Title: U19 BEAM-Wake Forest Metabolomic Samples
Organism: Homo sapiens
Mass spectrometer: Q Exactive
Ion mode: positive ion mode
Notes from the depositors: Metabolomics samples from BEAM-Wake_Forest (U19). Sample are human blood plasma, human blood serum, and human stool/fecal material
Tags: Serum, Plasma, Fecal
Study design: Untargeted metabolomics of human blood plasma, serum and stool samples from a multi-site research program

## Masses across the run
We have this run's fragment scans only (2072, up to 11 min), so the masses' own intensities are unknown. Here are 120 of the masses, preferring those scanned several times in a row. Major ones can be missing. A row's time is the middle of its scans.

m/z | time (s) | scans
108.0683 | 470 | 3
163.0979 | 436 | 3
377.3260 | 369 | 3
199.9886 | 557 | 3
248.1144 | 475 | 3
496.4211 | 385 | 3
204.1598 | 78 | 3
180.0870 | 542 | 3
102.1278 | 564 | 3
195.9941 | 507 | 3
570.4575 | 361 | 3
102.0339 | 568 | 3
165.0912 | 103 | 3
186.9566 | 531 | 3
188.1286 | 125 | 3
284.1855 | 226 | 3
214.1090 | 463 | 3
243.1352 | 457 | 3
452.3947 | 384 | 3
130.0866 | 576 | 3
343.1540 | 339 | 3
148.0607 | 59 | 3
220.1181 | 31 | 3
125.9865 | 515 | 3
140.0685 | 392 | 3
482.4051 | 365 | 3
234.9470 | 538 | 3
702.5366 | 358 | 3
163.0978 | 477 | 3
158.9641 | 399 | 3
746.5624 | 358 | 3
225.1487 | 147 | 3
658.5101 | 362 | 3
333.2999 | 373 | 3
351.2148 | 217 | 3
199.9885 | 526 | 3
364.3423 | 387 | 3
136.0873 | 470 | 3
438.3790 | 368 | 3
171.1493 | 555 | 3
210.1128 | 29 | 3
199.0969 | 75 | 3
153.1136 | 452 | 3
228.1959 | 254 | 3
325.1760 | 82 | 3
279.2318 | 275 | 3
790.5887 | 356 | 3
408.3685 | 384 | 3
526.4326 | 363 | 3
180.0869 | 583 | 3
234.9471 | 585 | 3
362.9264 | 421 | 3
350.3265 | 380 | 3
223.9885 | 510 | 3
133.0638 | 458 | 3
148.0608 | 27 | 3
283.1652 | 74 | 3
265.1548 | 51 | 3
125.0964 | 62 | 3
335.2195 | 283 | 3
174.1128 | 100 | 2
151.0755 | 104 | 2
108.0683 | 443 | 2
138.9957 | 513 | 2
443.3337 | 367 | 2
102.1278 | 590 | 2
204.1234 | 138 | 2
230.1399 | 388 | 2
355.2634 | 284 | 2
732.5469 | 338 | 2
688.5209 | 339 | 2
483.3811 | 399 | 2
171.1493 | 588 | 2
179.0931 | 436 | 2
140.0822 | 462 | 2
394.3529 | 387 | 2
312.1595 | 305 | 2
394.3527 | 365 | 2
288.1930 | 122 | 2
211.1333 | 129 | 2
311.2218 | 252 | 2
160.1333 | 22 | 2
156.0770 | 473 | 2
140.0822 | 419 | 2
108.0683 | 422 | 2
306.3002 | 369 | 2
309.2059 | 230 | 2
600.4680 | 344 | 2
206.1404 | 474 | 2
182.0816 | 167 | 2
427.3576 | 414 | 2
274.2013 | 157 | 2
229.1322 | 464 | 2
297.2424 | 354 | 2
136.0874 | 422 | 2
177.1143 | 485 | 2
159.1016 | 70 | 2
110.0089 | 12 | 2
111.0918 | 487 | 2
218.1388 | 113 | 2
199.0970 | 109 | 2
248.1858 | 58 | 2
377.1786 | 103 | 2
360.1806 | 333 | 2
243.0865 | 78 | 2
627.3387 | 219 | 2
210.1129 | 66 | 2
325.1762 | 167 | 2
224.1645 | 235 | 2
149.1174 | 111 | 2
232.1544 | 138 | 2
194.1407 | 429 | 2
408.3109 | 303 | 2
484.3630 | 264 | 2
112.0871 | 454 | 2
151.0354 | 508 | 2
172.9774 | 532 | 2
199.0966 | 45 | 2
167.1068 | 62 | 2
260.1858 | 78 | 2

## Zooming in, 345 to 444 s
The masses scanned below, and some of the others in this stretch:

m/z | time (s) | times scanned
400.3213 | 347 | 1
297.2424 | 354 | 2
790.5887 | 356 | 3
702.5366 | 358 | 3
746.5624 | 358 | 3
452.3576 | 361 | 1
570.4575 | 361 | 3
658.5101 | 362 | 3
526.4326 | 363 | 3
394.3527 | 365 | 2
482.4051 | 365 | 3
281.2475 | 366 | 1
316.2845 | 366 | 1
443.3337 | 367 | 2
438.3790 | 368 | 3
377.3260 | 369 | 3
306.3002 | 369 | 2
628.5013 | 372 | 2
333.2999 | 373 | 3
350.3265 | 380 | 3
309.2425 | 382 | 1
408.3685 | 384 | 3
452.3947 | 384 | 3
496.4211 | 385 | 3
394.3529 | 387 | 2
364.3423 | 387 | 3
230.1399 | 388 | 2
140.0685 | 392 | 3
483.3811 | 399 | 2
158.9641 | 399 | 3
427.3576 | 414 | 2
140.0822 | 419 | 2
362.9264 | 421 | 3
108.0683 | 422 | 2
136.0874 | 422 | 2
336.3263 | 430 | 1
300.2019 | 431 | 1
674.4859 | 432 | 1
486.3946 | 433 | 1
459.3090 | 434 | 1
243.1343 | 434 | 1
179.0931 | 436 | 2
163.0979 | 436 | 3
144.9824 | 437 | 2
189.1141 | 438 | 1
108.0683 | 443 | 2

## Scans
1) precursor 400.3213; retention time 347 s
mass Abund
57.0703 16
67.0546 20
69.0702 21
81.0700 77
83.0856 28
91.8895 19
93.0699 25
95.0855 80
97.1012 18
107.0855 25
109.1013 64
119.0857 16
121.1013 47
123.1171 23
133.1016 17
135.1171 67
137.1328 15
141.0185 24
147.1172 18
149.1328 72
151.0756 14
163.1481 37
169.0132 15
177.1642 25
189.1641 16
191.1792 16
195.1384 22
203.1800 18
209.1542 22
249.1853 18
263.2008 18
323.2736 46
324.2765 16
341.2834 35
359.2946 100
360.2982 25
Composition C26H42NO2+; not identified further. (p = 0.97). Likely class: Steroids and steroid derivatives.
Assigned peaks: 359.2946 C24H39O2+; 341.2834 C24H37O+; 323.2736 C24H35+; 263.2008 C17H27O2+; 249.1853 C16H25O2+; 209.1542 C13H21O2+; 203.1800 C15H23+; 195.1384 C12H19O2+; 191.1792 C14H23+; 189.1641 C14H21+; 177.1642 C13H21+; 163.1481 C12H19+; 151.0756 C9H11O2+; 149.1328 C11H17+; 147.1172 C11H15+; 137.1328 C10H17+; 135.1171 C10H15+; 133.1016 C10H13+; 123.1171 C9H15+; 121.1013 C9H13+; 119.0857 C9H11+; 109.1013 C8H13+; 107.0855 C8H11+; 97.1012 C7H13+; 95.0855 C7H11+; 93.0699 C7H9+; 83.0856 C6H11+; 81.0700 C6H9+; 69.0702 C5H9+; 67.0546 C5H7+; 57.0703 C4H9+

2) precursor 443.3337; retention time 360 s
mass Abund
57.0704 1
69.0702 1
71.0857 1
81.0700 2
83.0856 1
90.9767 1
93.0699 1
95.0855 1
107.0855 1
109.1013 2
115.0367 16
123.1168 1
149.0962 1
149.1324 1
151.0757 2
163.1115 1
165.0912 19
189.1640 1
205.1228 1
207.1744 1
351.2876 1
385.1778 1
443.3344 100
Likely formula C23H48O6 ([M+Na]+, ion C23H48NaO6+). (p = 0.90). Likely class: Organooxygen compounds. This ion alone may not settle the call.
Assigned peaks: 443.3344 C23H48NaO6+ (precursor); 351.2876 C20H40NaO3+; 165.0912 C10H13O2+; 151.0757 C9H11O2+; 149.1324 C11H17+; 123.1168 C9H15+; 115.0367 C3H8NaO3+; 109.1013 C8H13+; 107.0855 C8H11+; 95.0855 C7H11+; 81.0700 C6H9+; 69.0702 C5H9+

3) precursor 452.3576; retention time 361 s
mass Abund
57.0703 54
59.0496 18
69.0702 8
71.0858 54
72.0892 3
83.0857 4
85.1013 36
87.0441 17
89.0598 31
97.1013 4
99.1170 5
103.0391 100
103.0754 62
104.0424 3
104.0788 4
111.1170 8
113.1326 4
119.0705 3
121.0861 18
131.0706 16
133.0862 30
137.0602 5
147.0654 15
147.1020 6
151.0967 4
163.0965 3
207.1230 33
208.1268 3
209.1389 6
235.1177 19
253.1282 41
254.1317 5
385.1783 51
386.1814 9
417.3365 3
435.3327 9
Likely formula C23H46O7 ([M+NH4]+, ion C23H50NO7+). (p = 0.98). Likely class: Carboxylic acids and derivatives.
Assigned peaks: 435.3327 C23H47O7+; 253.1282 C10H21O7+; 235.1177 C10H19O6+; 209.1389 C9H21O5+; 207.1230 C9H19O5+; 147.1020 C7H15O3+; 147.0654 C6H11O4+; 137.0602 C8H9O2+; 133.0862 C6H13O3+; 131.0706 C6H11O3+; 121.0861 C5H13O3+; 113.1326 C8H17+; 111.1170 C8H15+; 103.0754 C5H11O2+; 103.0391 C4H7O3+; 99.1170 C7H15+; 97.1013 C7H13+; 89.0598 C4H9O2+; 87.0441 C4H7O2+; 85.1013 C6H13+; 83.0857 C6H11+; 71.0858 C5H11+; 69.0702 C5H9+; 59.0496 C3H7O+; 57.0703 C4H9+

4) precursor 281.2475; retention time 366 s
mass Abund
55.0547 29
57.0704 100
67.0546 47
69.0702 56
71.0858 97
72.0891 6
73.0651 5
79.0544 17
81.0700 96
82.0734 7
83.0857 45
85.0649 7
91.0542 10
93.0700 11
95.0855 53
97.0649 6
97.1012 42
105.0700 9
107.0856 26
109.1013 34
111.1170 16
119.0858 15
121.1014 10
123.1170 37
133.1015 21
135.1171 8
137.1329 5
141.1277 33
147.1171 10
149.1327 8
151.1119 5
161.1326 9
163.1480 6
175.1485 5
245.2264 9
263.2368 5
Composition C18H33O2+; not identified further. (p = 1.00). Likely class: Fatty Acyls.
Assigned peaks: 263.2368 C18H31O+; 245.2264 C18H29+; 163.1480 C12H19+; 151.1119 C10H15O+; 149.1327 C11H17+; 147.1171 C11H15+; 141.1277 C9H17O+; 137.1329 C10H17+; 135.1171 C10H15+; 133.1015 C10H13+; 123.1170 C9H15+; 121.1014 C9H13+; 119.0858 C9H11+; 111.1170 C8H15+; 109.1013 C8H13+; 107.0856 C8H11+; 105.0700 C8H9+; 97.1012 C7H13+; 97.0649 C6H9O+; 95.0855 C7H11+; 93.0700 C7H9+; 91.0542 C7H7+; 85.0649 C5H9O+; 83.0857 C6H11+; 81.0700 C6H9+; 79.0544 C6H7+; 73.0651 C4H9O+; 71.0858 C5H11+; 69.0702 C5H9+; 67.0546 C5H7+; 57.0704 C4H9+; 55.0547 C4H7+

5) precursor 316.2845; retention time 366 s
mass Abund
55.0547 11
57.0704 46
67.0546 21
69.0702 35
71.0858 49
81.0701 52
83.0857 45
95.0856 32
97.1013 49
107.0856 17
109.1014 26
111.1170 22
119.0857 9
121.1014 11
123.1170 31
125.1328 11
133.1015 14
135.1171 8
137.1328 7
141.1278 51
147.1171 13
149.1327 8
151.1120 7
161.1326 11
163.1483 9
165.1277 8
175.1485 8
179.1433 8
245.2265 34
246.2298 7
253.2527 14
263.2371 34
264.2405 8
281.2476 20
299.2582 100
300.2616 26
Level 3: related to the [M+NH4]+ ion of Neodihydroprotolichesterinic acid, CC1C(=O)OC(CCCCCCCCCC(C)(C)C)C1C(=O)O, with -CO (-27.9949 Da). So [M+NH4]+ of C18H34O3. The scaffold is a hypothesis.
Assigned peaks: 299.2582 C18H35O3+; 281.2476 C18H33O2+; 263.2371 C18H31O+; 253.2527 C17H33O+; 245.2265 C18H29+; 163.1483 C12H19+; 161.1326 C12H17+; 151.1120 C10H15O+; 149.1327 C11H17+; 147.1171 C11H15+; 137.1328 C10H17+; 135.1171 C10H15+; 133.1015 C10H13+; 123.1170 C9H15+; 121.1014 C9H13+; 119.0857 C9H11+; 111.1170 C8H15+; 109.1014 C8H13+; 107.0856 C8H11+; 97.1013 C7H13+; 95.0856 C7H11+; 83.0857 C6H11+; 81.0701 C6H9+; 71.0858 C5H11+; 69.0702 C5H9+; 67.0546 C5H7+; 57.0704 C4H9+; 55.0547 C4H7+

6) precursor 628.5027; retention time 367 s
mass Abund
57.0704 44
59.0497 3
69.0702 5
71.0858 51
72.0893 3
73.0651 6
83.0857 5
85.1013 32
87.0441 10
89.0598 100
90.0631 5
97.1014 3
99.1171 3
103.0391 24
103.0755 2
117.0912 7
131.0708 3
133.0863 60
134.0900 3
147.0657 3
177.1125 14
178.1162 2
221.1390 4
Likely formula C32H66O10 ([M+NH4]+, ion C32H70NO10+). (p = 0.97). Likely class: Organooxygen compounds.
Candidates for C32H66O10 [M+NH4]+, with the chance of each: CCCCCCCCCCCCCCOCCOCCOCCOCCOCCOCCOCCOCCOCCO (0.50); other (0.50)
Assigned peaks: 177.1125 C8H17O4+; 133.0863 C6H13O3+; 117.0912 C6H13O2+; 103.0391 C4H7O3+; 89.0598 C4H9O2+; 87.0441 C4H7O2+; 85.1013 C6H13+; 83.0857 C6H11+; 73.0651 C4H9O+; 71.0858 C5H11+; 69.0702 C5H9+; 57.0704 C4H9+

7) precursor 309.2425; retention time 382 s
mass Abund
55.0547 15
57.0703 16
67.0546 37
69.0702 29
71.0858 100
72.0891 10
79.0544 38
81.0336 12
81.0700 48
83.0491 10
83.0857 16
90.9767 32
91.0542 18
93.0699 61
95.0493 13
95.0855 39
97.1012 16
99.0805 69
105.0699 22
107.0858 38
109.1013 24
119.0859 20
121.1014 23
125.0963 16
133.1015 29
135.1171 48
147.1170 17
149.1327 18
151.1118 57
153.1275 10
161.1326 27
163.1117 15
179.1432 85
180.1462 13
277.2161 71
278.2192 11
Composition C19H33O3+; not identified further. (p = 1.00). Likely class: Fatty Acyls.
Assigned peaks: 277.2161 C18H29O2+; 179.1432 C12H19O+; 163.1117 C11H15O+; 161.1326 C12H17+; 153.1275 C10H17O+; 151.1118 C10H15O+; 149.1327 C11H17+; 147.1170 C11H15+; 135.1171 C10H15+; 133.1015 C10H13+; 125.0963 C8H13O+; 121.1014 C9H13+; 119.0859 C9H11+; 109.1013 C8H13+; 107.0858 C8H11+; 105.0699 C8H9+; 99.0805 C6H11O+; 97.1012 C7H13+; 95.0855 C7H11+; 95.0493 C6H7O+; 93.0699 C7H9+; 91.0542 C7H7+; 83.0857 C6H11+; 83.0491 C5H7O+; 81.0700 C6H9+; 81.0336 C5H5O+; 79.0544 C6H7+; 71.0858 C5H11+; 69.0702 C5H9+; 67.0546 C5H7+; 57.0703 C4H9+; 55.0547 C4H7+

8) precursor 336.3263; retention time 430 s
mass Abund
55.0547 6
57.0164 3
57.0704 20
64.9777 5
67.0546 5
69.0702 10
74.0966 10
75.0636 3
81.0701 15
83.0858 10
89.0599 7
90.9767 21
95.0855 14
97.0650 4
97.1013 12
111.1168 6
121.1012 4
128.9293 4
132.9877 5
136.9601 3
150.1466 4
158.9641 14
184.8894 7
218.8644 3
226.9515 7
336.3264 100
Likely formula C22H41NO ([M+H]+, ion C22H42NO+). (p = 0.70).
Assigned peaks: 336.3264 C22H42NO+ (precursor); 121.1012 C9H13+; 111.1168 C8H15+; 97.1013 C7H13+; 97.0650 C6H9O+; 95.0855 C7H11+; 83.0858 C6H11+; 81.0701 C6H9+; 74.0966 C4H12N+; 69.0702 C5H9+; 67.0546 C5H7+; 57.0704 C4H9+; 55.0547 C4H7+

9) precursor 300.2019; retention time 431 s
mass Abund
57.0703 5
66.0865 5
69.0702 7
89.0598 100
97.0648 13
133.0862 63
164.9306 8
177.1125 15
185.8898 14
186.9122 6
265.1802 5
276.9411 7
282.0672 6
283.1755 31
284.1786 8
Likely Hexaethylene glycol, OCCOCCOCCOCCOCCOCCO (C12H26O7, [M+NH4]+). (p = 0.77). Likely class: Organooxygen compounds.
Candidates for C12H26O7 [M+NH4]+, with the chance of each: Hexaethylene glycol, OCCOCCOCCOCCOCCOCCO (0.77); other (0.23)
Assigned peaks: 283.1755 C12H27O7+; 133.0862 C6H13O3+ from *CCOCCOCCO; 97.0648 C6H9O+; 89.0598 C4H9O2+ from *CCOCCO; 69.0702 C5H9+; 57.0703 C4H9+

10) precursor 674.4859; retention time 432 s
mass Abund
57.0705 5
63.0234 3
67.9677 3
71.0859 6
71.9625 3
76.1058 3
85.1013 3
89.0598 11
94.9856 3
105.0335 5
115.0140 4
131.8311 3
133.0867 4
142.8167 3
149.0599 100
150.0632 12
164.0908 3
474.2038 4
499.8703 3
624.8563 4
Likely formula C36H64O10 ([M+NH4]+, ion C36H68NO10+). (p = 0.93). Likely class: Benzene and substituted derivatives.
Assigned peaks: 149.0599 C9H9O2+; 105.0335 C7H5O+; 71.0859 C5H11+; 57.0705 C4H9+

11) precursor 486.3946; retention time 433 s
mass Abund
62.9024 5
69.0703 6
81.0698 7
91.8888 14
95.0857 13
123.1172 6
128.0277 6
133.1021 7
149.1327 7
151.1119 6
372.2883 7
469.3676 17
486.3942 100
Composition C31H52NO3+; not identified further. (p = 0.90).
Candidates, with the chance of each: methyl betulonate, C=C(C)C1CCC2(C(=O)OC)CCC3(C)C(CCC4C5(C)CCC(=O)C(C)(C)C5CCC43C)C12 as [M+NH4]+ (0.36); C=C(C)C1CCC2(C(=O)OC)CCC3(C)C(CCC4C5(C)CC(=O)CC(C)(C)C5CCC43C)C12 as [M+NH4]+ (0.08); COC(=O)C1(C)CCC2(C)CCC3(C)C(=CCC4C5(C)CCC(=O)C(C)(C)C5CCC43C)C2C1 as [M+NH4]+ (0.06); CC(=O)NC1=C2CC(OC(C)=O)CCC2(C)C2CCC3(C)C(C(C)CCCC(C)C)CCC3C2C1 as [M+H]+ (0.05); other (0.45)
Assigned peaks: 486.3942 C31H52NO3+ (precursor); 469.3676 C31H49O3+; 151.1119 C10H15O+; 149.1327 C11H17+; 133.1021 C10H13+; 123.1172 C9H15+; 95.0857 C7H11+; 81.0698 C6H9+; 69.0703 C5H9+

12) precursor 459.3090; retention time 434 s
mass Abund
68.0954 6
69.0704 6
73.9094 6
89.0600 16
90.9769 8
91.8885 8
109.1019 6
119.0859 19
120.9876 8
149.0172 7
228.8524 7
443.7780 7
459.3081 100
Ion formula probably C26H44NaO5+. This scan alone may not settle the call.

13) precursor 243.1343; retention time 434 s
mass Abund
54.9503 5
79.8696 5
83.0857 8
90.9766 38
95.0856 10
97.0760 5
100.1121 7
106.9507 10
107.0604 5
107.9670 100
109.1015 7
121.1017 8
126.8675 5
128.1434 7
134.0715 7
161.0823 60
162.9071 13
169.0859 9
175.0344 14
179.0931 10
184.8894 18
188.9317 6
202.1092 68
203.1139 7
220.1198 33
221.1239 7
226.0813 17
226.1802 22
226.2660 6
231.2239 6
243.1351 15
Low-mass fragments fit 161.0823 C8H9N4+, 134.0715 C7H8N3+, 128.1434 C8H18N+, 121.1017 C9H13+, 109.1015 C8H13+, 107.0604 C6H7N2+, 100.1121 C6H14N+, 95.0856 C7H11+, 83.0857 C6H11+. No formula scored well. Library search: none.

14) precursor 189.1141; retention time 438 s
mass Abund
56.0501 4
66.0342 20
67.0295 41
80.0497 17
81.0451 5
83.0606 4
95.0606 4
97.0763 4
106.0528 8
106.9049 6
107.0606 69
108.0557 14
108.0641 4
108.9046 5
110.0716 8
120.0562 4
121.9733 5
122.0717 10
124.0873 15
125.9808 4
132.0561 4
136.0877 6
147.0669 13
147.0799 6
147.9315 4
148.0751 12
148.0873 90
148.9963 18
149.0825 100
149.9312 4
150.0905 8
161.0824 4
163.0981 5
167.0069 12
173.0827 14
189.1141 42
Ion formula probably C10H13N4+. (p = 0.69).
Assigned peaks: 189.1141 C10H13N4+ (precursor); 173.0827 C9H9N4+; 163.0981 C8H11N4+; 149.0825 C7H9N4+; 148.0873 C8H10N3+; 148.0751 C7H8N4+•; 147.0669 C7H7N4+; 136.0877 C7H10N3+; 132.0561 C7H6N3+; 124.0873 C6H10N3+; 122.0717 C6H8N3+; 110.0716 C5H8N3+; 108.0557 C5H6N3+; 107.0606 C6H7N2+; 81.0451 C4H5N2+; 80.0497 C5H6N+; 67.0295 C3H3N2+; 66.0342 C4H4N+

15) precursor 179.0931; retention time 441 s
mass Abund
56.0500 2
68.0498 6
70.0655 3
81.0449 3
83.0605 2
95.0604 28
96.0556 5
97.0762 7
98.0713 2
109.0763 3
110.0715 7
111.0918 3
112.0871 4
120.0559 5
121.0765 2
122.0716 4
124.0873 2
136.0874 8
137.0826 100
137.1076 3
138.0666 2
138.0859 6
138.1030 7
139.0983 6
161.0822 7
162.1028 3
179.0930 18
Likely formula C8H10N4O ([M+H]+, ion C8H11N4O+). (p = 0.84).
Assigned peaks: 179.0930 C8H11N4O+ (precursor); 161.0822 C8H9N4+; 137.0826 C6H9N4+; 136.0874 C7H10N3+; 120.0559 C6H6N3+; 110.0715 C5H8N3+; 97.0762 C5H9N2+; 96.0556 C4H6N3+; 95.0604 C5H7N2+; 68.0498 C4H6N+

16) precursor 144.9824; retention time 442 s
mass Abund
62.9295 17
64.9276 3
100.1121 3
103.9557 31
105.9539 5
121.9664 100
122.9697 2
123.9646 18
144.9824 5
Likely inorganic or metal-containing ion. (p = 0.80)

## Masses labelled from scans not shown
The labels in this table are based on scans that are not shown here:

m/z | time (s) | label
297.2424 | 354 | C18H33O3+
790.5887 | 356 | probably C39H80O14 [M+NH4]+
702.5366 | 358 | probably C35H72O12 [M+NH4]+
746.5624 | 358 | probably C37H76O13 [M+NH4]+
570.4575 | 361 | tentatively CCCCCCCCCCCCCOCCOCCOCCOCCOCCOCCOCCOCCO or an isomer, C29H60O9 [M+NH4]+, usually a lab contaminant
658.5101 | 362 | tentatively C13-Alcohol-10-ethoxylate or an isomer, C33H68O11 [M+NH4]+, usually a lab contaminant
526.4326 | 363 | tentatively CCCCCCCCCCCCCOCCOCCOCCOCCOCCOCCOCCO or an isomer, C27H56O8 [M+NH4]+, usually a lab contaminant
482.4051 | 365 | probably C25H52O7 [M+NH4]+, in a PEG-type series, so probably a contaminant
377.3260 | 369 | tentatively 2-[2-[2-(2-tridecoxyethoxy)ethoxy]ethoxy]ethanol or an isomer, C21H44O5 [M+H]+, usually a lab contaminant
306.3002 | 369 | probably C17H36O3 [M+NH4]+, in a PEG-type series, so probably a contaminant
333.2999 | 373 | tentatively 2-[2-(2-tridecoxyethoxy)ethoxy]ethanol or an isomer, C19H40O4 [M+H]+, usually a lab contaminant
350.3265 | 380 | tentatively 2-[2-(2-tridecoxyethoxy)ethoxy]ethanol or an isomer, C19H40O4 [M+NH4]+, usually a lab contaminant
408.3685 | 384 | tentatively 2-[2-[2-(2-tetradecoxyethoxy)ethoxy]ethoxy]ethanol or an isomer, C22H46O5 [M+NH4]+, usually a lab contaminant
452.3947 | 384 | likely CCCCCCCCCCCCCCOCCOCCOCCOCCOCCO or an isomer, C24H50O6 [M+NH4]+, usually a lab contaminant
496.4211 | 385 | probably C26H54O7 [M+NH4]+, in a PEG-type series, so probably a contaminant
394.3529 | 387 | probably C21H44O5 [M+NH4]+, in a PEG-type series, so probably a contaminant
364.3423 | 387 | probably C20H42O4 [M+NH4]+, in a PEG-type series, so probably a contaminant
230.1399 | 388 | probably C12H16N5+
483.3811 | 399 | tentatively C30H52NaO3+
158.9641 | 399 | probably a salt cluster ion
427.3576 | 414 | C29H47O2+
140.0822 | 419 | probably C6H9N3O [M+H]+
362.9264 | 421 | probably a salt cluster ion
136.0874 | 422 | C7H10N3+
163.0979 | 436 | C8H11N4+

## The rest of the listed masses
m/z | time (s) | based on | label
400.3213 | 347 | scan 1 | C26H42NO2+
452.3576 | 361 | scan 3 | probably C23H46O7 [M+NH4]+
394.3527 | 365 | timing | probably [M+NH4]+ of the molecule that gives 377.3260 (C21H44O5), usually a lab contaminant
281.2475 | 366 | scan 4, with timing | probably [M+H-H2O]+ of the molecule that gives 316.2845 (C18H34O3)
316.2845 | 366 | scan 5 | probably C18H34O3 [M+NH4]+
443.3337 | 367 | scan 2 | probably C23H48O6 [M+Na]+
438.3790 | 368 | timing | probably [M+NH4]+ of the molecule that gives 443.3337 (C23H48O6)
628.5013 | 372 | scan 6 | probably C32H66O10 [M+NH4]+, in a PEG-type series, so probably a contaminant
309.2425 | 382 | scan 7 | C19H33O3+
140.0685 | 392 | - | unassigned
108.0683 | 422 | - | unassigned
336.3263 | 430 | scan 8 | probably C22H41NO [M+H]+
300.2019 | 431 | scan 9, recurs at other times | likely Hexaethylene glycol, C12H26O7 [M+NH4]+, usually a lab contaminant (perhaps background, or a peak's tail)
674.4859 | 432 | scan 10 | probably C36H64O10 [M+NH4]+
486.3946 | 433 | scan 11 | C31H52NO3+
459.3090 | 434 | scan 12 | tentatively C26H44NaO5+
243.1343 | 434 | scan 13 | unassigned
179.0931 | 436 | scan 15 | probably C8H10N4O [M+H]+
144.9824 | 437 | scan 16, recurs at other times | probably an inorganic or metal-containing ion (perhaps background, or a peak's tail)
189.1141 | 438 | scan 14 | tentatively C10H13N4+
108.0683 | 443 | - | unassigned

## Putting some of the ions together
- At 366 s, 2 masses probably come from one molecule, C18H34O3: 316.2845 [M+NH4]+ and 281.2475 [M+H-H2O]+.
- At 367 s, 2 masses probably come from one molecule, C23H48O6: 443.3337 [M+Na]+ and 438.3790 [M+NH4]+.
- At 369 s, 2 masses probably come from one molecule, tentatively 2-[2-[2-(2-tridecoxyethoxy)ethoxy]ethoxy]ethanol or an isomer (C21H44O5), usually a lab contaminant: 377.3260 [M+H]+ and 394.3527 [M+NH4]+.